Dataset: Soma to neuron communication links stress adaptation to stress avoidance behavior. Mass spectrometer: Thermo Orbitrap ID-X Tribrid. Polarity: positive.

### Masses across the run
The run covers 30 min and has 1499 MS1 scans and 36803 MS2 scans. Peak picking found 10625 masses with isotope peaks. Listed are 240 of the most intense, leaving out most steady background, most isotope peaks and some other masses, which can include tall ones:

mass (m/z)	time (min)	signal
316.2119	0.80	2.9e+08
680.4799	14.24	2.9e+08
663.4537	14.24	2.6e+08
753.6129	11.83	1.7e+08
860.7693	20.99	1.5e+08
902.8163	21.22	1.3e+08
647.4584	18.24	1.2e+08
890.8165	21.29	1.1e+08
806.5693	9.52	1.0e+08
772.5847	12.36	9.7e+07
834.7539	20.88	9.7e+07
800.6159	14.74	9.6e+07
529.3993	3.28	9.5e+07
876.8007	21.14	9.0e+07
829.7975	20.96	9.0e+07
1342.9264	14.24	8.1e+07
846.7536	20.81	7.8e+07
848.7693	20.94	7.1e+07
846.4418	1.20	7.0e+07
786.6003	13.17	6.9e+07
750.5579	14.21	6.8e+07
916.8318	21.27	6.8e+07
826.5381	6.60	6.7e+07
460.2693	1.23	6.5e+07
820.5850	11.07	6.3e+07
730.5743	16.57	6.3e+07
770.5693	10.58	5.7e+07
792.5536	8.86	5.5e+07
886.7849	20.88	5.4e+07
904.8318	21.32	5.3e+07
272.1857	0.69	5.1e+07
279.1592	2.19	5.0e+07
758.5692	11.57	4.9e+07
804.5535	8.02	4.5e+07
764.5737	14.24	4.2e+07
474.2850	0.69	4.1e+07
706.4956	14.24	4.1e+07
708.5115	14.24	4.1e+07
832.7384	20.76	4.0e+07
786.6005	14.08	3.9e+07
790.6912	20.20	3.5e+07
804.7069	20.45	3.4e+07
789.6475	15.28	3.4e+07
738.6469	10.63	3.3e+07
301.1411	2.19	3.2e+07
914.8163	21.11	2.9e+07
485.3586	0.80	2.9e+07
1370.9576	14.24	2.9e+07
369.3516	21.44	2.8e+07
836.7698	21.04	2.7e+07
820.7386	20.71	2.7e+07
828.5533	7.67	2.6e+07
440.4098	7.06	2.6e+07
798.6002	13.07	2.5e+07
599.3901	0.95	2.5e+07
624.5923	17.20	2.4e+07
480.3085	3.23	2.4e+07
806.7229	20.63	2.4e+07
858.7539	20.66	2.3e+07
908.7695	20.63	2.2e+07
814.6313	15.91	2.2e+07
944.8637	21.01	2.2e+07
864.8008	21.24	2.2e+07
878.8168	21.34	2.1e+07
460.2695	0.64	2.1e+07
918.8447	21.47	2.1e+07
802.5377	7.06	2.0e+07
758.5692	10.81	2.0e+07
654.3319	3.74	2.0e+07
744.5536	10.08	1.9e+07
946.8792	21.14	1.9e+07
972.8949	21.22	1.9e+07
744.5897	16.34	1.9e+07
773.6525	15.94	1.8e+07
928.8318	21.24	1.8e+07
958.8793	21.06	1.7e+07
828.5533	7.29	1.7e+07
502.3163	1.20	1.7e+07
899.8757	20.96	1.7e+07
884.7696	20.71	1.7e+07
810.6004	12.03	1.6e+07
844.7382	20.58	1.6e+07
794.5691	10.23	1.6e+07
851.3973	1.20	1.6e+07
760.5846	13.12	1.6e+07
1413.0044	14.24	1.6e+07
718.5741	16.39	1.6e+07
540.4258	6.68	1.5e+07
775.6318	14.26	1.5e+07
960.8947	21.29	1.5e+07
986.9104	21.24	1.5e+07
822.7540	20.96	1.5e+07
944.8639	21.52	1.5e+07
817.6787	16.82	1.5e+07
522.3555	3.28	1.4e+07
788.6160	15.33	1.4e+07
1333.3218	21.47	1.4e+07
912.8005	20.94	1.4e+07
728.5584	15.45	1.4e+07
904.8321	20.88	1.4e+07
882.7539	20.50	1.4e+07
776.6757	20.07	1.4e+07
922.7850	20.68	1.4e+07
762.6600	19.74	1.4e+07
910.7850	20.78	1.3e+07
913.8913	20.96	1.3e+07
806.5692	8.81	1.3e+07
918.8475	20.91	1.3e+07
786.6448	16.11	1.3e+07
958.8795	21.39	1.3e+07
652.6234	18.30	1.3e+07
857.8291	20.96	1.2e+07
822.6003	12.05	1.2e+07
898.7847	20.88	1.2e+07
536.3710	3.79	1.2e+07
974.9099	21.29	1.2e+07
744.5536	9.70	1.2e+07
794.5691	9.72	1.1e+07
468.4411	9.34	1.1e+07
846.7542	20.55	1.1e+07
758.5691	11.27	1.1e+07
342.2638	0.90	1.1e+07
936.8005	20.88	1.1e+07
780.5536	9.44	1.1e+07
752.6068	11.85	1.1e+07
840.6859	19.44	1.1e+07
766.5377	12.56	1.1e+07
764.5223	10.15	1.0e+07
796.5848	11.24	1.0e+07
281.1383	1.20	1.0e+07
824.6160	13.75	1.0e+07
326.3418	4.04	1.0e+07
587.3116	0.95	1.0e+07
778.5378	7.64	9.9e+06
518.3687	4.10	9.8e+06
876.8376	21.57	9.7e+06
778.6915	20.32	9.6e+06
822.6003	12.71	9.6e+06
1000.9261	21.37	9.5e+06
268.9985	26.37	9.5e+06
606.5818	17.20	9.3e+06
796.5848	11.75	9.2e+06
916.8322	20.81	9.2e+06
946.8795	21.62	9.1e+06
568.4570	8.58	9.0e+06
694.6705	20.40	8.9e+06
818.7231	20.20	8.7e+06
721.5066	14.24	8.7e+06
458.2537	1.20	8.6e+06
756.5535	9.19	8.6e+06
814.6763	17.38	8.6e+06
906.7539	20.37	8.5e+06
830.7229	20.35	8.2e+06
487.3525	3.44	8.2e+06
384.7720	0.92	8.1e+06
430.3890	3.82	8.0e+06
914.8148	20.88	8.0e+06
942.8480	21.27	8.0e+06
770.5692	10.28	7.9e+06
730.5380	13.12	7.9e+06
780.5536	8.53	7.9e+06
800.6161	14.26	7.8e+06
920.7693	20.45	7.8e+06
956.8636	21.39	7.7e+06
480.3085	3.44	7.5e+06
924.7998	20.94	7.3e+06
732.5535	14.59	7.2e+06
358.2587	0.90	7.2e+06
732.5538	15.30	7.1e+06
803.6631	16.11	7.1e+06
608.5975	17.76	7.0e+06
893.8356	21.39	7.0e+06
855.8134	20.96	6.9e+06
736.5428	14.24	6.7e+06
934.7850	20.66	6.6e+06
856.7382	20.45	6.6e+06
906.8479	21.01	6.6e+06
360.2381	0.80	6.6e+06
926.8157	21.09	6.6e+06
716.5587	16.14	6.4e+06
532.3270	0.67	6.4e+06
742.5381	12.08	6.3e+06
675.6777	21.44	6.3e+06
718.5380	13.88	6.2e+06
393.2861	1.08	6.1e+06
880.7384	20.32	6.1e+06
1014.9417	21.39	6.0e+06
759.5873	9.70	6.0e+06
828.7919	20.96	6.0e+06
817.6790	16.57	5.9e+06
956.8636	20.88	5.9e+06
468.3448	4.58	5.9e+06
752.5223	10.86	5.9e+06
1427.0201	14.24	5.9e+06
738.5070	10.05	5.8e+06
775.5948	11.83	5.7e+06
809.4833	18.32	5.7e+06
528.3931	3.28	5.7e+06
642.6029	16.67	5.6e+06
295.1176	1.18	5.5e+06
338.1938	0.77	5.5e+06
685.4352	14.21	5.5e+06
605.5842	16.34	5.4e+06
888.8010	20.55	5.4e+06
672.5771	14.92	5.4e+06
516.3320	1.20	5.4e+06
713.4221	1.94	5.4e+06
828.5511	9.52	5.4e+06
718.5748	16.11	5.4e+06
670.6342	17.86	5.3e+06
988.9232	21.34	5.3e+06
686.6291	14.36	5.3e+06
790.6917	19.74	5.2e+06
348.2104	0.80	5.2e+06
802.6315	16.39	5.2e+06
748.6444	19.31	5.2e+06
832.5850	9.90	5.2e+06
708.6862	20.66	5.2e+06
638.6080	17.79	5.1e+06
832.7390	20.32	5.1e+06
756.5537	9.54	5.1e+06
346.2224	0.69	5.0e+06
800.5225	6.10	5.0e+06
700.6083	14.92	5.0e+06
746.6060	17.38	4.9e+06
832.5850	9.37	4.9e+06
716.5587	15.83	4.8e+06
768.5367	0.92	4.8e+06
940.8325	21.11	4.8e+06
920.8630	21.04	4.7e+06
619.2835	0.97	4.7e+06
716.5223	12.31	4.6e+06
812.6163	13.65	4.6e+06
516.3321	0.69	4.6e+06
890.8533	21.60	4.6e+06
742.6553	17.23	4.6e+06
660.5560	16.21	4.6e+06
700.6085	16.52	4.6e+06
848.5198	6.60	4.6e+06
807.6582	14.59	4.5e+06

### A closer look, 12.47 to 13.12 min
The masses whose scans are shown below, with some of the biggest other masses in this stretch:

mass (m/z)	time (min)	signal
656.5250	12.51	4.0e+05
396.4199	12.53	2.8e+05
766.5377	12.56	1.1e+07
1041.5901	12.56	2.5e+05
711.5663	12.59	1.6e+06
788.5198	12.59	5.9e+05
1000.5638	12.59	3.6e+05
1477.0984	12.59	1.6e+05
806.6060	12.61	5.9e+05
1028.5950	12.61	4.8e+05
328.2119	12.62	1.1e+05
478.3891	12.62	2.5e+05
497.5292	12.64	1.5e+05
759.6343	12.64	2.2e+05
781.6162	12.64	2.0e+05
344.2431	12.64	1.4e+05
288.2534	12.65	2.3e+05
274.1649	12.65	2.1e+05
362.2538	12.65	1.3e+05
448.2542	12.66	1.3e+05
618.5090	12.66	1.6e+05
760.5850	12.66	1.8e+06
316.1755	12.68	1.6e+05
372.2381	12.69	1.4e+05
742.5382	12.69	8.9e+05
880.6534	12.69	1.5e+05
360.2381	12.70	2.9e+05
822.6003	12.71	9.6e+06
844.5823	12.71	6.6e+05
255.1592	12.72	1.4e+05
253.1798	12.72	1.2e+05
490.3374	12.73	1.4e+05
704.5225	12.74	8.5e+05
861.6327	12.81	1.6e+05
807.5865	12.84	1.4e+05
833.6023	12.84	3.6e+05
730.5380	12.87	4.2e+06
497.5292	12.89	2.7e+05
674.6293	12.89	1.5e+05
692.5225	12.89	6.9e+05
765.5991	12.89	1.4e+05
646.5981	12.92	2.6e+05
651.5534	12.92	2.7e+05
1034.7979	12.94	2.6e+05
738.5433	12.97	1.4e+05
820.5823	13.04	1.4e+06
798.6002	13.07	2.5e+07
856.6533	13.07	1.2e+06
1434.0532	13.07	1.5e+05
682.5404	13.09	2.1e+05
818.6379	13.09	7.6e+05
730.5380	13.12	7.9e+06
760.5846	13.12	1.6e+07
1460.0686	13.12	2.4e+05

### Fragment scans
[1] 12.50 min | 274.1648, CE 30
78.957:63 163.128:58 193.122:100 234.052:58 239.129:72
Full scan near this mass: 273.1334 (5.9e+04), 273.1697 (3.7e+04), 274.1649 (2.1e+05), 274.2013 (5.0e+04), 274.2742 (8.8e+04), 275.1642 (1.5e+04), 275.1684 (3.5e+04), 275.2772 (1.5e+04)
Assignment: Ion formula probably C13H24NO5+. This scan alone may not settle the call.

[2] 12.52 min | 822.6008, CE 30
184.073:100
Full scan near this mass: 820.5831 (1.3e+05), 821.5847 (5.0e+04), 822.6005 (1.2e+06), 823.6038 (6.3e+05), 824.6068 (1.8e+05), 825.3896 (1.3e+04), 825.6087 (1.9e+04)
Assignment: Ion formula probably C47H85NO8P+.

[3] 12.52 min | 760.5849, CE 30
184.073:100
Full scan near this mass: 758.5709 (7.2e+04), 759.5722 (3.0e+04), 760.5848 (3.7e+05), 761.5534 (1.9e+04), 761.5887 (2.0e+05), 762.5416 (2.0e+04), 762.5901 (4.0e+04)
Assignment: [M+H]+ of PC 34:1, C42H82NO8P (rule-based lipid annotation). Sum composition; the individual chains are not resolved.

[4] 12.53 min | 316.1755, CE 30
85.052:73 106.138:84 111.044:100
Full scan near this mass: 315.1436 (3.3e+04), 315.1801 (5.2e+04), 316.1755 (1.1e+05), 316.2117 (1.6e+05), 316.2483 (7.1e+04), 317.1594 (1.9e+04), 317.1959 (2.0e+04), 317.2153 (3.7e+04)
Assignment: Ion formula probably C15H26NO6+. This scan alone may not settle the call. The spectrum may be mixed.

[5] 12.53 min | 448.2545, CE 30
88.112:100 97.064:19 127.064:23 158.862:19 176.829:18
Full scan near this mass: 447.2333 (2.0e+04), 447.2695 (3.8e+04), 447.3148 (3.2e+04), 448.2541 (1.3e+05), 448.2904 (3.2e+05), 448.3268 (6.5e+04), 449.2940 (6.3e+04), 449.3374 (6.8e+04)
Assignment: Fragments with one fitting formula: 97.064 C6H9O+, 88.112 C5H14N+. The spectrum may be mixed.

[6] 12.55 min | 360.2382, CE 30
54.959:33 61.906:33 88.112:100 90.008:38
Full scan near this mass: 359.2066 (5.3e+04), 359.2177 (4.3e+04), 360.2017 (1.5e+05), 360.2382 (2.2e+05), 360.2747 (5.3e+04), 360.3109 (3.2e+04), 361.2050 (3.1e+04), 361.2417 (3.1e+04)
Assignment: The ion is C18H34NO6+. This ion alone may not settle the call. Much of the strong signal is not assigned to this ion. The spectrum may be mixed.

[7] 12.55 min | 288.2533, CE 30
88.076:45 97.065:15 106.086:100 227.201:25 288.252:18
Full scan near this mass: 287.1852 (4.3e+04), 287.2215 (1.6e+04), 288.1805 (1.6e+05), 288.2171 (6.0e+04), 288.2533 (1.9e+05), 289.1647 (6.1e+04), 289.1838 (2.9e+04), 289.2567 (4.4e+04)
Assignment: Peaks explained: 227.201 C14H27O2+, 106.086 C4H12NO2+, 97.065 C6H9O+, 88.076 C4H10NO+. Lauryl diethanolamide, CCCCCCCCCCCC(=O)N(CCO)CCO or a close isomer (C16H33NO3, [M+H]+).
Chance of each structure for C16H33NO3 [M+H]+: Lauryl diethanolamide, CCCCCCCCCCCC(=O)N(CCO)CCO 0.16; other 0.84

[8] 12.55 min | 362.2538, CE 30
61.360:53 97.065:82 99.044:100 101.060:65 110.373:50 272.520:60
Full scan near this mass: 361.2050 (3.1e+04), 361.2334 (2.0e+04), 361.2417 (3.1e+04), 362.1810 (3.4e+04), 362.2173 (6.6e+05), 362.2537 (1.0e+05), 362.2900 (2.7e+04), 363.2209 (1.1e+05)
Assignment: Fragments: 99.044 C5H7O2+, 97.065 C6H9O+. Ion formula probably C18H36NO6+. The spectrum may be mixed.

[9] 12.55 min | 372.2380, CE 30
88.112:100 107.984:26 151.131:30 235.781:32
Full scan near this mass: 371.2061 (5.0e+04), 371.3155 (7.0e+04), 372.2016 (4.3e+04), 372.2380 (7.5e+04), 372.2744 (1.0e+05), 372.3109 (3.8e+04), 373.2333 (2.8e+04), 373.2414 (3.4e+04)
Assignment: Ion formula probably C19H34NO6+. This scan alone may not settle the call. The spectrum may be mixed.

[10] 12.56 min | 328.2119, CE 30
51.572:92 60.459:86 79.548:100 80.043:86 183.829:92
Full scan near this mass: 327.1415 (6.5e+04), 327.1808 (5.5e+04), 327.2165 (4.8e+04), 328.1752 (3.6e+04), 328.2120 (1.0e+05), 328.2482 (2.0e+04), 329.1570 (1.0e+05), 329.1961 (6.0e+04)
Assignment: Ion formula probably C17H30NO5+. This scan alone may not settle the call. Much of the strong signal is not assigned to this ion.

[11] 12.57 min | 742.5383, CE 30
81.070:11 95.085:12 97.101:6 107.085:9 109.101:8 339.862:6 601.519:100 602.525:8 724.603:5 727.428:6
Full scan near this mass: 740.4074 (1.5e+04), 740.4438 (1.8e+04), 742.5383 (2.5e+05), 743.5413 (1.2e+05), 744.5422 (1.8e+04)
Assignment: [M+H]+ of PE 36:3, C41H76NO8P (rule-based lipid annotation).

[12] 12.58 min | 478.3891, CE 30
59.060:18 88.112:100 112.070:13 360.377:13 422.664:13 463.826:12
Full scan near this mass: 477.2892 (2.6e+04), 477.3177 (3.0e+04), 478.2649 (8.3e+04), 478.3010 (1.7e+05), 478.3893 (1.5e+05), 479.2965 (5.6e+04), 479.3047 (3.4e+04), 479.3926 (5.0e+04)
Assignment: Ion formula probably C29H52NO4+. The spectrum may be mixed.

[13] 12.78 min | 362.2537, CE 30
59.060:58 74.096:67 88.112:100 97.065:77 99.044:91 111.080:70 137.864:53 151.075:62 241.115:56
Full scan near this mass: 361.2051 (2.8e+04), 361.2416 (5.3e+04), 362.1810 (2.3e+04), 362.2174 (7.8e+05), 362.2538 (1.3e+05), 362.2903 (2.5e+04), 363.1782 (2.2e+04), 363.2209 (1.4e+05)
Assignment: Ion formula probably C18H36NO6+. This scan alone may not settle the call. The spectrum may be mixed.

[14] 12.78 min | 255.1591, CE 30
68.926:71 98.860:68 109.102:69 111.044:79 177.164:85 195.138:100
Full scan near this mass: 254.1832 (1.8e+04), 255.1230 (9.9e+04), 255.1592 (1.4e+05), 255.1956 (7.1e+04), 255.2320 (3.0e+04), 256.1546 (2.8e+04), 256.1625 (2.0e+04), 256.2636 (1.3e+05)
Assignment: Ion formula probably C14H23O4+. The spectrum may be mixed.

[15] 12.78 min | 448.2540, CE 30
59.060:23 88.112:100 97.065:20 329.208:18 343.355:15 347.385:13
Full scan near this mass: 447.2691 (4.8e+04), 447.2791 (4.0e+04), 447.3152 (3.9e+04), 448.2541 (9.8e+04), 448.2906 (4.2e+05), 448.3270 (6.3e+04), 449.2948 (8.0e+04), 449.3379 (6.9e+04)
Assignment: Fragments with one fitting formula: 97.065 C6H9O+, 88.112 C5H14N+, 59.060 C2H7N2+. The spectrum may be mixed.

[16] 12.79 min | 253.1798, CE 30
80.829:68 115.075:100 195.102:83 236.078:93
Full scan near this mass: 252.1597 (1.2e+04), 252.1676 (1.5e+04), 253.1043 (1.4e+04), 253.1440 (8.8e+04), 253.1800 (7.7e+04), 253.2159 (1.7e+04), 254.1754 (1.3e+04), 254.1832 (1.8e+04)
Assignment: Fragments: 195.102 C11H15O3+, 115.075 C6H11O2+. The ion is C15H25O3+. The spectrum may be mixed.

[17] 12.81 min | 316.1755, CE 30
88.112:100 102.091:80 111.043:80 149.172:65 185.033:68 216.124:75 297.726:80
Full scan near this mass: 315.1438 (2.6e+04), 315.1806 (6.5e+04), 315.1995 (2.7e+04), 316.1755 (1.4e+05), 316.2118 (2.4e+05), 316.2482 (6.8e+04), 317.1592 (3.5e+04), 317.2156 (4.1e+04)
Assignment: Ion formula probably C15H26NO6+. This scan alone may not settle the call. The spectrum may be mixed.

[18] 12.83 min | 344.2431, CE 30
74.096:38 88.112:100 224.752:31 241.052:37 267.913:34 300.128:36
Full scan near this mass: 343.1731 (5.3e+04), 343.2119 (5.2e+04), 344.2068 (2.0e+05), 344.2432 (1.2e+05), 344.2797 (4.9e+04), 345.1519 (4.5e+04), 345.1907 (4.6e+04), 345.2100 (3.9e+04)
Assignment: Ion formula probably C18H34NO5+. This scan alone may not settle the call. Much of the strong signal is not assigned to this ion. The spectrum may be mixed.

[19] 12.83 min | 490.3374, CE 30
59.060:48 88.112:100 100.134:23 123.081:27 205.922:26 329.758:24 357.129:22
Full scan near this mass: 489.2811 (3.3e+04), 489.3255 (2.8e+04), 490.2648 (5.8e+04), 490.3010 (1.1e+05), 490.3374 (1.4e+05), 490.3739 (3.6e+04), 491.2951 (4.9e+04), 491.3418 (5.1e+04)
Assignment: Fragments with one fitting formula: 88.112 C5H14N+, 59.060 C2H7N2+. The spectrum may be mixed.

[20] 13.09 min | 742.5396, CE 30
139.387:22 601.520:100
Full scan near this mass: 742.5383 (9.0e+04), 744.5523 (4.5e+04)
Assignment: Ion formula probably C41H77NO8P+. This scan alone may not settle the call.

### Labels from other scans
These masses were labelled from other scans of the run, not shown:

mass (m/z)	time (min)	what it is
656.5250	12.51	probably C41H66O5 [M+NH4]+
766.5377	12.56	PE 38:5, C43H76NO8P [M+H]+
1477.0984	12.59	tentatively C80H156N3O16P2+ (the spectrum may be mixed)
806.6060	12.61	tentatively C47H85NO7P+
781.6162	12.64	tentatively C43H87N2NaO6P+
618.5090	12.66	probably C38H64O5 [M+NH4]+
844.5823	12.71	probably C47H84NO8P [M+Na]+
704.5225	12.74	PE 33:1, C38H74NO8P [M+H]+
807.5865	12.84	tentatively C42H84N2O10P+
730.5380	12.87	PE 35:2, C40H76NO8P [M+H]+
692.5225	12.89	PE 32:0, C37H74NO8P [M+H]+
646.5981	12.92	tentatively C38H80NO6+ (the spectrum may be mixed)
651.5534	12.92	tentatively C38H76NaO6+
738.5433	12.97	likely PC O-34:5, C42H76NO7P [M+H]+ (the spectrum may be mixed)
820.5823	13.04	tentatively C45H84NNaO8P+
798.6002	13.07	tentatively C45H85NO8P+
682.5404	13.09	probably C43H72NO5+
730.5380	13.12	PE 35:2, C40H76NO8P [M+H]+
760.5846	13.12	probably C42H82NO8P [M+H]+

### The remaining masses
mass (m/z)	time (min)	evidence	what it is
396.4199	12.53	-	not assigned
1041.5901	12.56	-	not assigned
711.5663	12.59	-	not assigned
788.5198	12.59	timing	probably [M+Na]+ of the molecule that gives 766.5377 (PE 38:5)
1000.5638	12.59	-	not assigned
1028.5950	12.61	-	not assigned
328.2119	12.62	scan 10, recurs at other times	tentatively C17H30NO5+ (the spectrum may be mixed) (perhaps background, or a peak's tail)
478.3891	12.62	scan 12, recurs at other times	tentatively C29H52NO4+ (the spectrum may be mixed) (perhaps background, or a peak's tail)
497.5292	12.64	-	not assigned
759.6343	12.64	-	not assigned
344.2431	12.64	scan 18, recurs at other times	tentatively C18H34NO5+ (the spectrum may be mixed) (perhaps background, or a peak's tail)
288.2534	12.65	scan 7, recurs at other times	Lauryl diethanolamide or an isomer, C16H33NO3 [M+H]+, usually a lab contaminant (perhaps background, or a peak's tail)
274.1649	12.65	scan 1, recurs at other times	tentatively C13H24NO5+ (perhaps background, or a peak's tail)
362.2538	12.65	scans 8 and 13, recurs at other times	tentatively C18H36NO6+ (the spectrum may be mixed) (perhaps background, or a peak's tail)
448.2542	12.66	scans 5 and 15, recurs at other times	not assigned (perhaps background, or a peak's tail)
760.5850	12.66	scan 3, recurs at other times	PC 34:1, C42H82NO8P [M+H]+ (perhaps background, or a peak's tail)
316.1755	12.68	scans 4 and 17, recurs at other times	tentatively C15H26NO6+ (the spectrum may be mixed) (perhaps background, or a peak's tail)
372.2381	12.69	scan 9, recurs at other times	tentatively C19H34NO6+ (the spectrum may be mixed) (perhaps background, or a peak's tail)
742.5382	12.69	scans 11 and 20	PE 36:3, C41H76NO8P [M+H]+
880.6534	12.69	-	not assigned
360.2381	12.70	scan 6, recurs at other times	probably C18H34NO6+ (the spectrum may be mixed) (perhaps background, or a peak's tail)
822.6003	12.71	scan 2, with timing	probably [M+H]+ of the molecule that gives 844.5823 (C47H84NO8P)
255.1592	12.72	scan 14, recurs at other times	tentatively C14H23O4+ (the spectrum may be mixed) (perhaps background, or a peak's tail)
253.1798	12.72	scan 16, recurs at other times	C15H25O3+ (the spectrum may be mixed) (perhaps background, or a peak's tail)
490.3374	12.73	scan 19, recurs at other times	not assigned (perhaps background, or a peak's tail)
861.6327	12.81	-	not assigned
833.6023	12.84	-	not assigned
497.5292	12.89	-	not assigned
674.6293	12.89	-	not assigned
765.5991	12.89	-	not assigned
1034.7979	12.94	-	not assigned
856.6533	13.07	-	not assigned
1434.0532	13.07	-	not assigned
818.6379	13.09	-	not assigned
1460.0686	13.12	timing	probably [2M+H]+ of the molecule that gives 730.5380 (PE 35:2)

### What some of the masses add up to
- At 12.56 min, 2 masses probably come from one molecule, PE 38:5 (C43H76NO8P): 766.5377 [M+H]+ and 788.5198 [M+Na]+.
- At 12.71 min, 2 masses probably come from one molecule, C47H84NO8P: 844.5823 [M+Na]+ and 822.6003 [M+H]+.
- At 13.12 min, 2 masses probably come from one molecule, PE 35:2 (C40H76NO8P): 730.5380 [M+H]+ and 1460.0686 [2M+H]+.